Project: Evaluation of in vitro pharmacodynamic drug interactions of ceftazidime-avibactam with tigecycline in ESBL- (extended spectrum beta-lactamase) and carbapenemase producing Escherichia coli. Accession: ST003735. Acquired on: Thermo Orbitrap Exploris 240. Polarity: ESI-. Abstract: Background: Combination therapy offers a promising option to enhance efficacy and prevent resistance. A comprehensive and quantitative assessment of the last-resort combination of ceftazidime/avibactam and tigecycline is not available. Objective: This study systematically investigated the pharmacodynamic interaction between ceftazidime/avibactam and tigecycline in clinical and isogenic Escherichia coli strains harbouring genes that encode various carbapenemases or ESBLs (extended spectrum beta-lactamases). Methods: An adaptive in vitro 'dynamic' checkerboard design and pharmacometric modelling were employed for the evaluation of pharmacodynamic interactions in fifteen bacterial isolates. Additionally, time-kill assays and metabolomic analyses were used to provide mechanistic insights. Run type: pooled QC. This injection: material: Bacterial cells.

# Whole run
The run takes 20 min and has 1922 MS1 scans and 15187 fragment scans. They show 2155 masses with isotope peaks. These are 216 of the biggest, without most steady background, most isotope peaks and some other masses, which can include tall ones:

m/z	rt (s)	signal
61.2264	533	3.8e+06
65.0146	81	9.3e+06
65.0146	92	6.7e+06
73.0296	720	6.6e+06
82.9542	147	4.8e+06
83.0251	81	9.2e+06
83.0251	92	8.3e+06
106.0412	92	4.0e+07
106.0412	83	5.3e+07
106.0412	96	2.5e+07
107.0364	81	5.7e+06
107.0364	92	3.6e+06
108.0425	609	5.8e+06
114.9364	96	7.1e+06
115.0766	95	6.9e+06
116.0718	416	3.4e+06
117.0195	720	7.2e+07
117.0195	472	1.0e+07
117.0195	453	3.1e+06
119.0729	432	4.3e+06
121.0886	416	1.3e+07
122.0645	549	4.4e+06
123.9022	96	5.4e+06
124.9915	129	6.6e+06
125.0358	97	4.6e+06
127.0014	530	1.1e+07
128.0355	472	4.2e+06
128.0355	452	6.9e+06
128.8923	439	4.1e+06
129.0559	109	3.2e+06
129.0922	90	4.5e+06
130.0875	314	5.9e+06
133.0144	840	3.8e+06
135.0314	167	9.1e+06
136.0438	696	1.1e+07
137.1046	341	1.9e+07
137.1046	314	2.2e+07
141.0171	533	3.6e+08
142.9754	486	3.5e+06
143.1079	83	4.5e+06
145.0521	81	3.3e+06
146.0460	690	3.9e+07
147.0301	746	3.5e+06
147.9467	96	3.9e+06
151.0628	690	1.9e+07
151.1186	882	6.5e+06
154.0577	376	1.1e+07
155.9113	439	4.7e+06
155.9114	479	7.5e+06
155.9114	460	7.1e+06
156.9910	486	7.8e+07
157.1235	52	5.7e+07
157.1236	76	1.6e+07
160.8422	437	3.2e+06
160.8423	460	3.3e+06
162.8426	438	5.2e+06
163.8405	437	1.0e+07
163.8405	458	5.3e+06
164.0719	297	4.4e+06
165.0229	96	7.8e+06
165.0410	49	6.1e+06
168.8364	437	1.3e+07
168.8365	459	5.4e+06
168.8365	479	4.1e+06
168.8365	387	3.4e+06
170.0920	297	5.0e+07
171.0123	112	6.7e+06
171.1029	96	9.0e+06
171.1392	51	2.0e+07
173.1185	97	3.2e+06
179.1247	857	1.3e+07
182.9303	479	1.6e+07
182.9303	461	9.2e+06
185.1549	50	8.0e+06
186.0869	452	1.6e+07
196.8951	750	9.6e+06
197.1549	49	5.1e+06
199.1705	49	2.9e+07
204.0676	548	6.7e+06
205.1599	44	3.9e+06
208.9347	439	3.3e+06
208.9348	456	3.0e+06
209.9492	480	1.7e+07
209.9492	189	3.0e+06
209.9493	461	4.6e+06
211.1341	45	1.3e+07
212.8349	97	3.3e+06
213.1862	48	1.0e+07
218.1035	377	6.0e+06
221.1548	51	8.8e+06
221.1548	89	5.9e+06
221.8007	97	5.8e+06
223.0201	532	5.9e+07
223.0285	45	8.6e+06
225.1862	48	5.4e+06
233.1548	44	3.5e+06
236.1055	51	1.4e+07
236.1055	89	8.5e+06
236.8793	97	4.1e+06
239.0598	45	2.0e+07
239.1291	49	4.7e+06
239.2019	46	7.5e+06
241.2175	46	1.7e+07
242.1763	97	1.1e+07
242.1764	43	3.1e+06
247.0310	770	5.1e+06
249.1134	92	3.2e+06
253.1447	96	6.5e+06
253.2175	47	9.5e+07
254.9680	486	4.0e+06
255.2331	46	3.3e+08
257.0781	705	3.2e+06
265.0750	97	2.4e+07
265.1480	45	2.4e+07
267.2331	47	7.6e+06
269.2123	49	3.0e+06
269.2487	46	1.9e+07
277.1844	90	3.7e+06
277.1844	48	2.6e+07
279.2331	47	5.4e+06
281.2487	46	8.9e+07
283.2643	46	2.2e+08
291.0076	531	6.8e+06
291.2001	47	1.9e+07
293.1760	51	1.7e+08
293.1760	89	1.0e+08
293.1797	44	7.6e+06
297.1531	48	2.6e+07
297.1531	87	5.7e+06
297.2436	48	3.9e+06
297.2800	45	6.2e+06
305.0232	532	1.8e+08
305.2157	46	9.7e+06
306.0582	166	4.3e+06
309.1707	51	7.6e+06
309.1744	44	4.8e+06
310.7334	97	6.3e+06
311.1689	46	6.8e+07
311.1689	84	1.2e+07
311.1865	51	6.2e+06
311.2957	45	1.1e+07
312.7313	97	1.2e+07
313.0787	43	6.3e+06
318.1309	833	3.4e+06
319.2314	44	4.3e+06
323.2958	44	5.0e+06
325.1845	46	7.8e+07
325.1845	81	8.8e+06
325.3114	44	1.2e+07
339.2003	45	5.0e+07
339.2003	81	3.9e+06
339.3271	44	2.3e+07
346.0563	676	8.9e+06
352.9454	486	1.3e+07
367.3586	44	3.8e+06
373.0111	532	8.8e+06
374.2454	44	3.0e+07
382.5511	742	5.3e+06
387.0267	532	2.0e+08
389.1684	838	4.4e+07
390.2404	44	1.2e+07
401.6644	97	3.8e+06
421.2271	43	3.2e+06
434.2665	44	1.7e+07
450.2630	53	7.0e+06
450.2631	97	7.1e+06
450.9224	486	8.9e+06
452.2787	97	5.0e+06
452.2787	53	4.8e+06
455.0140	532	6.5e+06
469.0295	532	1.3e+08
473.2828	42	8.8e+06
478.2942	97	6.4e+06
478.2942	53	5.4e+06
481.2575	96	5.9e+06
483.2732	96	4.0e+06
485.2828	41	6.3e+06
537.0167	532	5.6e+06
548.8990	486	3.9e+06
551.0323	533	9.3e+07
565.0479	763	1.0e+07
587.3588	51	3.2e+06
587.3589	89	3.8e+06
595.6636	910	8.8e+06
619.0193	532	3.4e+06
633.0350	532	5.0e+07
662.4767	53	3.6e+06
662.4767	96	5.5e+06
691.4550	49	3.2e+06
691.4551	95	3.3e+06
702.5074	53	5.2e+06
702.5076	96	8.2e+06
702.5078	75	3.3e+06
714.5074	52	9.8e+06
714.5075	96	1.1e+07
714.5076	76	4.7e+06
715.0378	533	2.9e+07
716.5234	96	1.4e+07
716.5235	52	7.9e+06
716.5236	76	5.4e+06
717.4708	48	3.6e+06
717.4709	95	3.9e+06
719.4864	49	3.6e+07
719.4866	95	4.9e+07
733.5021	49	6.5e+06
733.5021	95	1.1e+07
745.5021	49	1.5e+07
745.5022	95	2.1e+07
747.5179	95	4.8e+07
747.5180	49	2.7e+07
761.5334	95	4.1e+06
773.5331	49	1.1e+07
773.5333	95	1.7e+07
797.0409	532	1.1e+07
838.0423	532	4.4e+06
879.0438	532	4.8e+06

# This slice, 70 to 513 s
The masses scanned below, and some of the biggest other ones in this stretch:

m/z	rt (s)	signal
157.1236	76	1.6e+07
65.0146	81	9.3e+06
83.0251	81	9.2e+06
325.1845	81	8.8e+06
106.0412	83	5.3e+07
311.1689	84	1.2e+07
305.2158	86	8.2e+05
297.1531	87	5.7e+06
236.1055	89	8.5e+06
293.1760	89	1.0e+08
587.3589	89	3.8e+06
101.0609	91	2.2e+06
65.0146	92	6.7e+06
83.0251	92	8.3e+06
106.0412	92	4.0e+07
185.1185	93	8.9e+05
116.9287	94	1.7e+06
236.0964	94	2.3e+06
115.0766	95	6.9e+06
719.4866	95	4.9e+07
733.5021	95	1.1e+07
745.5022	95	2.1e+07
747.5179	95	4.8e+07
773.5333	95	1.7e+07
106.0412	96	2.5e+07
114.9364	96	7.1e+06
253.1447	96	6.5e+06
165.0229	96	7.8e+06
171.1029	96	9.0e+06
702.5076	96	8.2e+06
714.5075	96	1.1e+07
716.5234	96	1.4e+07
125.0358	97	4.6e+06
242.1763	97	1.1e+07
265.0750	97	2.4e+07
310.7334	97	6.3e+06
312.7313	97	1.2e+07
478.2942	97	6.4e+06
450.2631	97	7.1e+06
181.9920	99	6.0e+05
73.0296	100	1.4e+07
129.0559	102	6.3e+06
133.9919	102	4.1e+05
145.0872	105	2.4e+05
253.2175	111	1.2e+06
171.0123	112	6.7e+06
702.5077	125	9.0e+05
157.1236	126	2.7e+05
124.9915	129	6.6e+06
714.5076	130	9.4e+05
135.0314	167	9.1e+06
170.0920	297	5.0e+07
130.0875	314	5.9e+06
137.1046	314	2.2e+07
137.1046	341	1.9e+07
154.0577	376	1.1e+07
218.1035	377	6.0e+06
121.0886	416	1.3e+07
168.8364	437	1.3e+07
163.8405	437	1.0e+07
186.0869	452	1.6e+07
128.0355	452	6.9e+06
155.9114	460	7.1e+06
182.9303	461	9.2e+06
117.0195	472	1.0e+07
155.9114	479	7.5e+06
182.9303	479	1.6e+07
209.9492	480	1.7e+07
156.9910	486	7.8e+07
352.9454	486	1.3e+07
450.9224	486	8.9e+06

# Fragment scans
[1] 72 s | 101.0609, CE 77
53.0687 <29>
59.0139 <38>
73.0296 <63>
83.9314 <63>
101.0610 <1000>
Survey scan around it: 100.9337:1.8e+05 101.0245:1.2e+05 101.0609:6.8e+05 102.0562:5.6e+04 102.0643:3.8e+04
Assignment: Likely formula C5H10O2 ([M-H]-, ion C5H9O2-). (p = 0.97).
Chance of each structure for C5H10O2 [M-H]-: 2-methylbutanoate, CCC(C)C(=O)O (0.34) | Pivalic acid, CC(C)(C)C(=O)O (0.09) | Ethyl propionate, CCOC(=O)CC (0.06) | something else (0.51)
Peak assignments: 59.0139 = C2H3O2- (C3H6 lost) | 73.0296 = C3H5O2- (C2H4 lost) | 101.0610 = C5H9O2- (precursor)

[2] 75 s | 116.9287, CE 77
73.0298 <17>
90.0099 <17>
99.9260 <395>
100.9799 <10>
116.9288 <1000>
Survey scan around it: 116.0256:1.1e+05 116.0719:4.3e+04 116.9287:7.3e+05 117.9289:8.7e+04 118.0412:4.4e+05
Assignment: Reads as inorganic or metal-containing ion. (p = 0.65)

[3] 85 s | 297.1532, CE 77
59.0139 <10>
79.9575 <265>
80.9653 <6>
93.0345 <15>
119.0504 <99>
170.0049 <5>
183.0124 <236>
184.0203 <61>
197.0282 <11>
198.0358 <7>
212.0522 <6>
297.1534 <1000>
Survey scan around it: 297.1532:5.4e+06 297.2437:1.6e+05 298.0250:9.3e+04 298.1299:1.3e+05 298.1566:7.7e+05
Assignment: [M-H]- of C16H26O3S; a weak lead is 4-decan-3-ylbenzenesulfonic acid, CCCCCCCC(CC)c1ccc(S(=O)(=O)O)cc1 or something close to it. (p = 0.51). Likely class: Benzene and substituted derivatives.
Chance of each structure for C16H26O3S [M-H]-: 4-decan-3-ylbenzenesulfonic acid, CCCCCCCC(CC)c1ccc(S(=O)(=O)O)cc1 (0.26) | 4-decan-5-ylbenzenesulfonic acid, CCCCCC(CCCC)c1ccc(S(=O)(=O)O)cc1 (0.13) | C10-LAS, CCCCCCC(CCC)c1ccc(S(=O)(=O)O)cc1 (0.10) | 4-decan-2-ylbenzenesulfonic acid, CCCCCCCCC(C)c1ccc(S(=O)(=O)O)cc1 (0.09) | something else (0.42)
Peak assignments: 93.0345 = C6H5O- | 119.0504 = C8H7O- | 183.0124 = C8H7O3S- | 184.0203 = C8H8O3S-• | 197.0282 = C9H9O3S- | 297.1534 = C16H25O3S- (precursor)

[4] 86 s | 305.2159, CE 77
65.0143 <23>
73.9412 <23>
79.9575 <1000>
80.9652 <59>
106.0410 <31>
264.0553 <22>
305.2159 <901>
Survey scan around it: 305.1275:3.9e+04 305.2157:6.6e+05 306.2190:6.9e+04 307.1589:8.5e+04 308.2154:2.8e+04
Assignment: Likely formula C16H34O3S ([M-H]-, ion C16H33O3S-). (p = 0.72). Likely class: Organic sulfonic acids and derivatives. This scan alone may not settle the call.
Chance of each structure for C16H34O3S [M-H]-: 1-Hexadecanesulfonic acid, CCCCCCCCCCCCCCCCS(=O)(=O)O (0.34) | 2-methylpentadecane-3-sulfonic acid, CCCCCCCCCCCCC(C(C)C)S(=O)(=O)O (0.03) | something else (0.63)
Peak assignments: 80.9652 = HO3S- | 305.2159 = C16H33O3S- (precursor)

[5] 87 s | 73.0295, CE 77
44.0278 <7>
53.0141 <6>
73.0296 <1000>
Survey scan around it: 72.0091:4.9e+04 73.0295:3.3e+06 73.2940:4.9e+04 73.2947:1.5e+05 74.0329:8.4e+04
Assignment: The ion is C3H5O2-. This scan alone may not settle the call.

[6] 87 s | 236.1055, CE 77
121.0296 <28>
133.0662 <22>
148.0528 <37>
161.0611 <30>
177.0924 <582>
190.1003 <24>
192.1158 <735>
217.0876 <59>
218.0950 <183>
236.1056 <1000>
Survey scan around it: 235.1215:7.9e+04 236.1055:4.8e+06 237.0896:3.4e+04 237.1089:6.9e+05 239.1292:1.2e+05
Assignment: Losses from the precursor: H2O to 218.0950, CO2 to 192.1158. Tentative formulas, best first: C9H19NO4P-, score 0.12.

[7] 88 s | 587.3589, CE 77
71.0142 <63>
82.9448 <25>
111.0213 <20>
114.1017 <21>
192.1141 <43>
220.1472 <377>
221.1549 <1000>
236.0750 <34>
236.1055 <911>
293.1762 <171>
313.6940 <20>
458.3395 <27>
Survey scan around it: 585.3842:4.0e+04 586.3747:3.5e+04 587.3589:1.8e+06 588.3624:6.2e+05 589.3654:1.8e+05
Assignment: Best ion formula, uncertain: C34H51O8-. (p = 0.64).
Peak assignments: 71.0142 = C3H3O2- | 220.1472 = C14H20O2-• | 221.1549 = C14H21O2- | 236.1055 = C13H16O4-• | 293.1762 = C17H25O4-

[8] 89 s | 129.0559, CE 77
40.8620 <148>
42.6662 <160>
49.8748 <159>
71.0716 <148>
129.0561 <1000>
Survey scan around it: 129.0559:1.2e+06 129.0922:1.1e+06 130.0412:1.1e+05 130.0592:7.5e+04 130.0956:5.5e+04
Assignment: The ion is C6H9O3-. This scan alone may not settle the call.

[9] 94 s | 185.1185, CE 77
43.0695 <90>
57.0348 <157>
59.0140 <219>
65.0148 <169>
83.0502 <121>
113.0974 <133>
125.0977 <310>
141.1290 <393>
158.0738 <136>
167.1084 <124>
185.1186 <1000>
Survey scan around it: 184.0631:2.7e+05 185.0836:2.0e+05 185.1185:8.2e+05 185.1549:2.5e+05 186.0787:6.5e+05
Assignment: The ion is C10H17O3-. (p = 1.00).
Peak assignments: 57.0348 = C3H5O- | 59.0140 = C2H3O2- | 83.0502 = C5H7O- | 113.0974 = C7H13O- (C3H4O2 lost) | 125.0977 = C8H13O- (C2H4O2 lost) | 141.1290 = C9H17O- (CO2 lost) | 167.1084 = C10H15O2- (H2O lost) | 185.1186 = C10H17O3- (precursor)

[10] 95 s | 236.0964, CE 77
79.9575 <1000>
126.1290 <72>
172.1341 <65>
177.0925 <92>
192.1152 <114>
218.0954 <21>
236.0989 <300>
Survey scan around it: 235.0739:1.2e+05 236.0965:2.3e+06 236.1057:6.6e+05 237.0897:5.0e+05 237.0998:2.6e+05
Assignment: Likely formula C9H19NO4S ([M-H]-, ion C9H18NO4S-). (p = 0.97).
Chance of each structure for C9H19NO4S [M-H]-: (dibutylamino)-oxomethanesulfonic acid, CCCCN(CCCC)C(=O)S(=O)(=O)O (0.11) | something else (0.89)
Peak assignments: 126.1290 = C8H16N- | 172.1341 = C9H18NO2- (O2S lost) | 236.0989 = C9H18NO4S- (precursor)

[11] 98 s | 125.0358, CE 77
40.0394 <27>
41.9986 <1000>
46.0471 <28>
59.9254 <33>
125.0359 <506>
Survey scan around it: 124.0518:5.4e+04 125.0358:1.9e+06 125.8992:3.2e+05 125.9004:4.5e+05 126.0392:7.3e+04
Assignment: The ion is C5H5N2O2-. (p = 1.00).
Chance of each structure for C5H6N2O2 [M-H]-: Thymine, Cc1cnc(O)nc1O (0.48) | 6-methyl-1H-pyrimidine-2,4-dione, Cc1cc(=O)[nH]c(=O)[nH]1 (0.05) | 2-methylimidazole-2-carboxylic acid, CC1(C(=O)O)N=CC=N1 (0.05) | something else (0.42)
Peak assignments: 41.9986 = CNO- (C4H5NO lost) | 125.0359 = C5H5N2O2- (precursor)

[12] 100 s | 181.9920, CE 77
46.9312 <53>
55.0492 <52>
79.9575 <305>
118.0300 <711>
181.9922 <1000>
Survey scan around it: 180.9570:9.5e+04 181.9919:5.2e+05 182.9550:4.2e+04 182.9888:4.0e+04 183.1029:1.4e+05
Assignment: Likely formula C7H5NO3S ([M-H]-, ion C7H4NO3S-). (p = 0.97).
Peak assignments: 118.0300 = C7H4NO- (O2S lost) | 181.9922 = C7H4NO3S- (precursor)

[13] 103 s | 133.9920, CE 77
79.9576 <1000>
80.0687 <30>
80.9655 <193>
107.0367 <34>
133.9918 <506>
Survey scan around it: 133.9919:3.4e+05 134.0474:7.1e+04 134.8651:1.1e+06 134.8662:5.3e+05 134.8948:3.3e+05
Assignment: Likely formula C3H5NO3S ([M-H]-, ion C3H4NO3S-). (p = 0.91).
Peak assignments: 80.9655 = HO3S- (C3H3N lost) | 133.9918 = C3H4NO3S- (precursor)

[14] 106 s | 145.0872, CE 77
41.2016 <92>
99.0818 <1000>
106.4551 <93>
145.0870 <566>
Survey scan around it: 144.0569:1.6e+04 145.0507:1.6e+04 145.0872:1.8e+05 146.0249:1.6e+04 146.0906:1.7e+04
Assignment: The ion is C7H13O3-. This scan alone may not settle the call. (p = 0.97).
Peak assignments: 99.0818 = C6H11O- (CH2O2 lost) | 145.0870 = C7H13O3- (precursor)

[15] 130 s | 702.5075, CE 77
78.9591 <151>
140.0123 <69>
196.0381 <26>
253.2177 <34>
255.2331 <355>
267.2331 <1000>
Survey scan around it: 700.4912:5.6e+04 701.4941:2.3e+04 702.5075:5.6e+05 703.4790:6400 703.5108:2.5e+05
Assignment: Level 3: PE 16:0_17:1 | C38H74NO8P | [M-H]-.
Peak assignments: 78.9591 = O3P- | 140.0123 = C2H7NO4P- | 255.2331 = C16H31O2- | 267.2331 = C17H31O2-

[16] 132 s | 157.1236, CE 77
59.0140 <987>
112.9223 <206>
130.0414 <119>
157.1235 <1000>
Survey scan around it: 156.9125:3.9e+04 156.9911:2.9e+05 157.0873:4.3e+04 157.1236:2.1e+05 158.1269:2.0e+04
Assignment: Likely formula C9H18O2 ([M-H]-, ion C9H17O2-). (p = 0.98).
Chance of each structure for C9H18O2 [M-H]-: 3,5,5-trimethyl-hexanoic acid, CC(CC(=O)O)CC(C)(C)C (0.33) | Heptyl acetate, CCCCCCCOC(C)=O (0.03) | something else (0.64)
Peak assignments: 59.0140 = C2H3O2- (C7H14 lost) | 157.1235 = C9H17O2- (precursor)

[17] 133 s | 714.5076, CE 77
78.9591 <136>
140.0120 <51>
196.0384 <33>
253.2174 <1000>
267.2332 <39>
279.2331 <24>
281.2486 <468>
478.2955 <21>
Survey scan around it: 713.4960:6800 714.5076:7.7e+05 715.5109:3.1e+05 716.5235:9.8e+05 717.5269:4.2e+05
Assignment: Level 3: PE 16:1_18:1 | C39H74NO8P | [M-H]-.
Peak assignments: 78.9591 = O3P- | 140.0120 = C2H7NO4P- | 253.2174 = C16H29O2- | 281.2486 = C18H33O2-

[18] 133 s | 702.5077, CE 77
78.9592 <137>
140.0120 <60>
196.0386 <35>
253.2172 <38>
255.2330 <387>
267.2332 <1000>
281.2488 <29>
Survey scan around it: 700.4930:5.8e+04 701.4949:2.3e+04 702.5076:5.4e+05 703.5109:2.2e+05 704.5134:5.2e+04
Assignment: Level 3: PE 16:0_17:1 | C38H74NO8P | [M-H]-. Chain lengths come from the fragments; sn-positions and double-bond positions are open.
Peak assignments: 78.9592 = O3P- | 140.0120 = C2H7NO4P- | 255.2330 = C16H31O2- | 267.2332 = C17H31O2-

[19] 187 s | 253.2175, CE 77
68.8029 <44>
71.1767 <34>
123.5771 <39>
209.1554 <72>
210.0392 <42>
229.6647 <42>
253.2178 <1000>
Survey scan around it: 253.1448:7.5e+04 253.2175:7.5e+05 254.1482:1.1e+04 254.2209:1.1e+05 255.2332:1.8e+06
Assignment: The ion is C16H29O2-. This scan alone may not settle the call.

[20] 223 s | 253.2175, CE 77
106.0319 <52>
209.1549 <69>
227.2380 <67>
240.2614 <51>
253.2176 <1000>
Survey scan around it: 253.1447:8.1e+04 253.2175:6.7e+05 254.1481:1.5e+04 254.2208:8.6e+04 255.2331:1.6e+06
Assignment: The ion is C16H29O2-. May be an in-source fragment.

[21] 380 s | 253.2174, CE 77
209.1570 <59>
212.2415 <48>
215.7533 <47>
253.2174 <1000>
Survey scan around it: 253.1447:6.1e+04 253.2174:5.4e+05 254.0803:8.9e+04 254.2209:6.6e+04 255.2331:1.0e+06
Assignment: Likely formula C16H30O2 ([M-H]-, ion C16H29O2-).

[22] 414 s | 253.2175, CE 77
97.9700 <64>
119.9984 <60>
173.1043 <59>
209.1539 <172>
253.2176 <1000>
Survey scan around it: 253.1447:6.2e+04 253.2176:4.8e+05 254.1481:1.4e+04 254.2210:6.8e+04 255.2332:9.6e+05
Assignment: The ion is C16H29O2-. This scan alone may not settle the call.

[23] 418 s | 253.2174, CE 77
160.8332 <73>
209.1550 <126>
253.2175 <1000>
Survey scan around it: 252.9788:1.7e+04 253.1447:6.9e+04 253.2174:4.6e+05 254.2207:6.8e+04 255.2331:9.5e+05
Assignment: Likely formula C16H30O2 ([M-H]-, ion C16H29O2-). This scan alone may not settle the call. (p = 0.73).
Peak assignments: 209.1550 = C13H21O2- (C3H8 lost) | 253.2175 = C16H29O2- (precursor)

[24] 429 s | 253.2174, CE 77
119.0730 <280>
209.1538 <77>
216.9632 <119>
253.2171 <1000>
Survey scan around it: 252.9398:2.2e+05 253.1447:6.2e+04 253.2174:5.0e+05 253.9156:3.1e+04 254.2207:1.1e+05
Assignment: Best ion formula, uncertain: C16H29O2-.

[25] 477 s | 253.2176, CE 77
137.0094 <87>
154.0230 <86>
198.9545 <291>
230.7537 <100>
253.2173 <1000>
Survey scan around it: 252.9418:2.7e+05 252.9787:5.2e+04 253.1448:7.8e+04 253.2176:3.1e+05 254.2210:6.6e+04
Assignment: The ion is C16H29O2-. The spectrum may be mixed.

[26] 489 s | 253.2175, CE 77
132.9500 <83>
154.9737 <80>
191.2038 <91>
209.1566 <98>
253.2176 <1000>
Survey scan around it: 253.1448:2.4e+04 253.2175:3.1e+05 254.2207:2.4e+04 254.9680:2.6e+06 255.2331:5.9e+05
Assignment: Likely formula C16H30O2 ([M-H]-, ion C16H29O2-).

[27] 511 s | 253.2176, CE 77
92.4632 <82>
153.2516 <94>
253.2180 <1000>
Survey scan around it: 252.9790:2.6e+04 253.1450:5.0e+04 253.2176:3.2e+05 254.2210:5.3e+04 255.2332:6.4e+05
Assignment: The ion is C16H29O2-. This scan alone may not settle the call.

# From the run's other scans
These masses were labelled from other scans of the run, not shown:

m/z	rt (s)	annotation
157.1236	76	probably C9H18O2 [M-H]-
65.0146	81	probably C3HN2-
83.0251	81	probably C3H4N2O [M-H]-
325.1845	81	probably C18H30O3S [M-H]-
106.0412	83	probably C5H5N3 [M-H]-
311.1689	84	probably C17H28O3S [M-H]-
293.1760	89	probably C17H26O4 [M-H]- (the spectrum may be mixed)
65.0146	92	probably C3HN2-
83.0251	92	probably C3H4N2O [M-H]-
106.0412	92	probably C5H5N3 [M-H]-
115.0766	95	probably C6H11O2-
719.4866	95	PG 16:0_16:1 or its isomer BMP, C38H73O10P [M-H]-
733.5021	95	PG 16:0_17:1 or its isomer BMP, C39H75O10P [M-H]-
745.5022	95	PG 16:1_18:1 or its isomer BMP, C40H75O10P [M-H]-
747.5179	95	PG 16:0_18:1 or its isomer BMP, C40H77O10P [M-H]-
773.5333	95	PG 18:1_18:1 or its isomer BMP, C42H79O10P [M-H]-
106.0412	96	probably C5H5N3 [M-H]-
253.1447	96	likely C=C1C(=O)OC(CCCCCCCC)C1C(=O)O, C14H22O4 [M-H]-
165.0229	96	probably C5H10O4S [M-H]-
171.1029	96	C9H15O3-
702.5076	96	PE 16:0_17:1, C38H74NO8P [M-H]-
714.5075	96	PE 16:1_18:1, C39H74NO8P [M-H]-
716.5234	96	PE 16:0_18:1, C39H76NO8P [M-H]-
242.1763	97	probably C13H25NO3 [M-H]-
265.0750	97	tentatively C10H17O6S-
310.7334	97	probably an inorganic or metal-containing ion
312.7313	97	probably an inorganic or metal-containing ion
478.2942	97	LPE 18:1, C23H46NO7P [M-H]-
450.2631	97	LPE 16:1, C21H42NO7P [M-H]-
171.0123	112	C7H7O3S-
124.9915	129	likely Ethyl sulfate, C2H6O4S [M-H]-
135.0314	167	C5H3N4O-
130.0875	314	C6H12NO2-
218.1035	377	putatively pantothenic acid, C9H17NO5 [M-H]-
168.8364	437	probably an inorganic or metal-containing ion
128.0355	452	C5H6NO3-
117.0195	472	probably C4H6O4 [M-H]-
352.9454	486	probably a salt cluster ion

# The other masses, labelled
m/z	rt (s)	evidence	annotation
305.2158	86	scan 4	probably C16H34O3S [M-H]-
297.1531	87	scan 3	tentatively 4-decan-3-ylbenzenesulfonic acid or an isomer, C16H26O3S [M-H]-, usually a lab contaminant
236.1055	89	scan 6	unknown
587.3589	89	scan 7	tentatively C34H51O8-
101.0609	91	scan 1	probably C5H10O2 [M-H]-
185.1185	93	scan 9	C10H17O3-
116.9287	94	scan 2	probably an inorganic or metal-containing ion
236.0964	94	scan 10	probably C9H19NO4S [M-H]-
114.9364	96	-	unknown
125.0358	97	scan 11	C5H5N2O2-
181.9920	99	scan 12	probably C7H5NO3S [M-H]-
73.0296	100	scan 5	probably C3H5O2-
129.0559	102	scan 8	probably C6H9O3-
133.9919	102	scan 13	probably C3H5NO3S [M-H]-
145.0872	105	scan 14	probably C7H13O3-
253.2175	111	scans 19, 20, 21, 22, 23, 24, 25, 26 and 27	probably C16H30O2 [M-H]-
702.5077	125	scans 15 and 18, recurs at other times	PE 16:0_17:1, C38H74NO8P [M-H]- (perhaps background, or a peak's tail)
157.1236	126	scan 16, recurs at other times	probably C9H18O2 [M-H]- (perhaps background, or a peak's tail)
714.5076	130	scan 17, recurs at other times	PE 16:1_18:1, C39H74NO8P [M-H]- (perhaps background, or a peak's tail)
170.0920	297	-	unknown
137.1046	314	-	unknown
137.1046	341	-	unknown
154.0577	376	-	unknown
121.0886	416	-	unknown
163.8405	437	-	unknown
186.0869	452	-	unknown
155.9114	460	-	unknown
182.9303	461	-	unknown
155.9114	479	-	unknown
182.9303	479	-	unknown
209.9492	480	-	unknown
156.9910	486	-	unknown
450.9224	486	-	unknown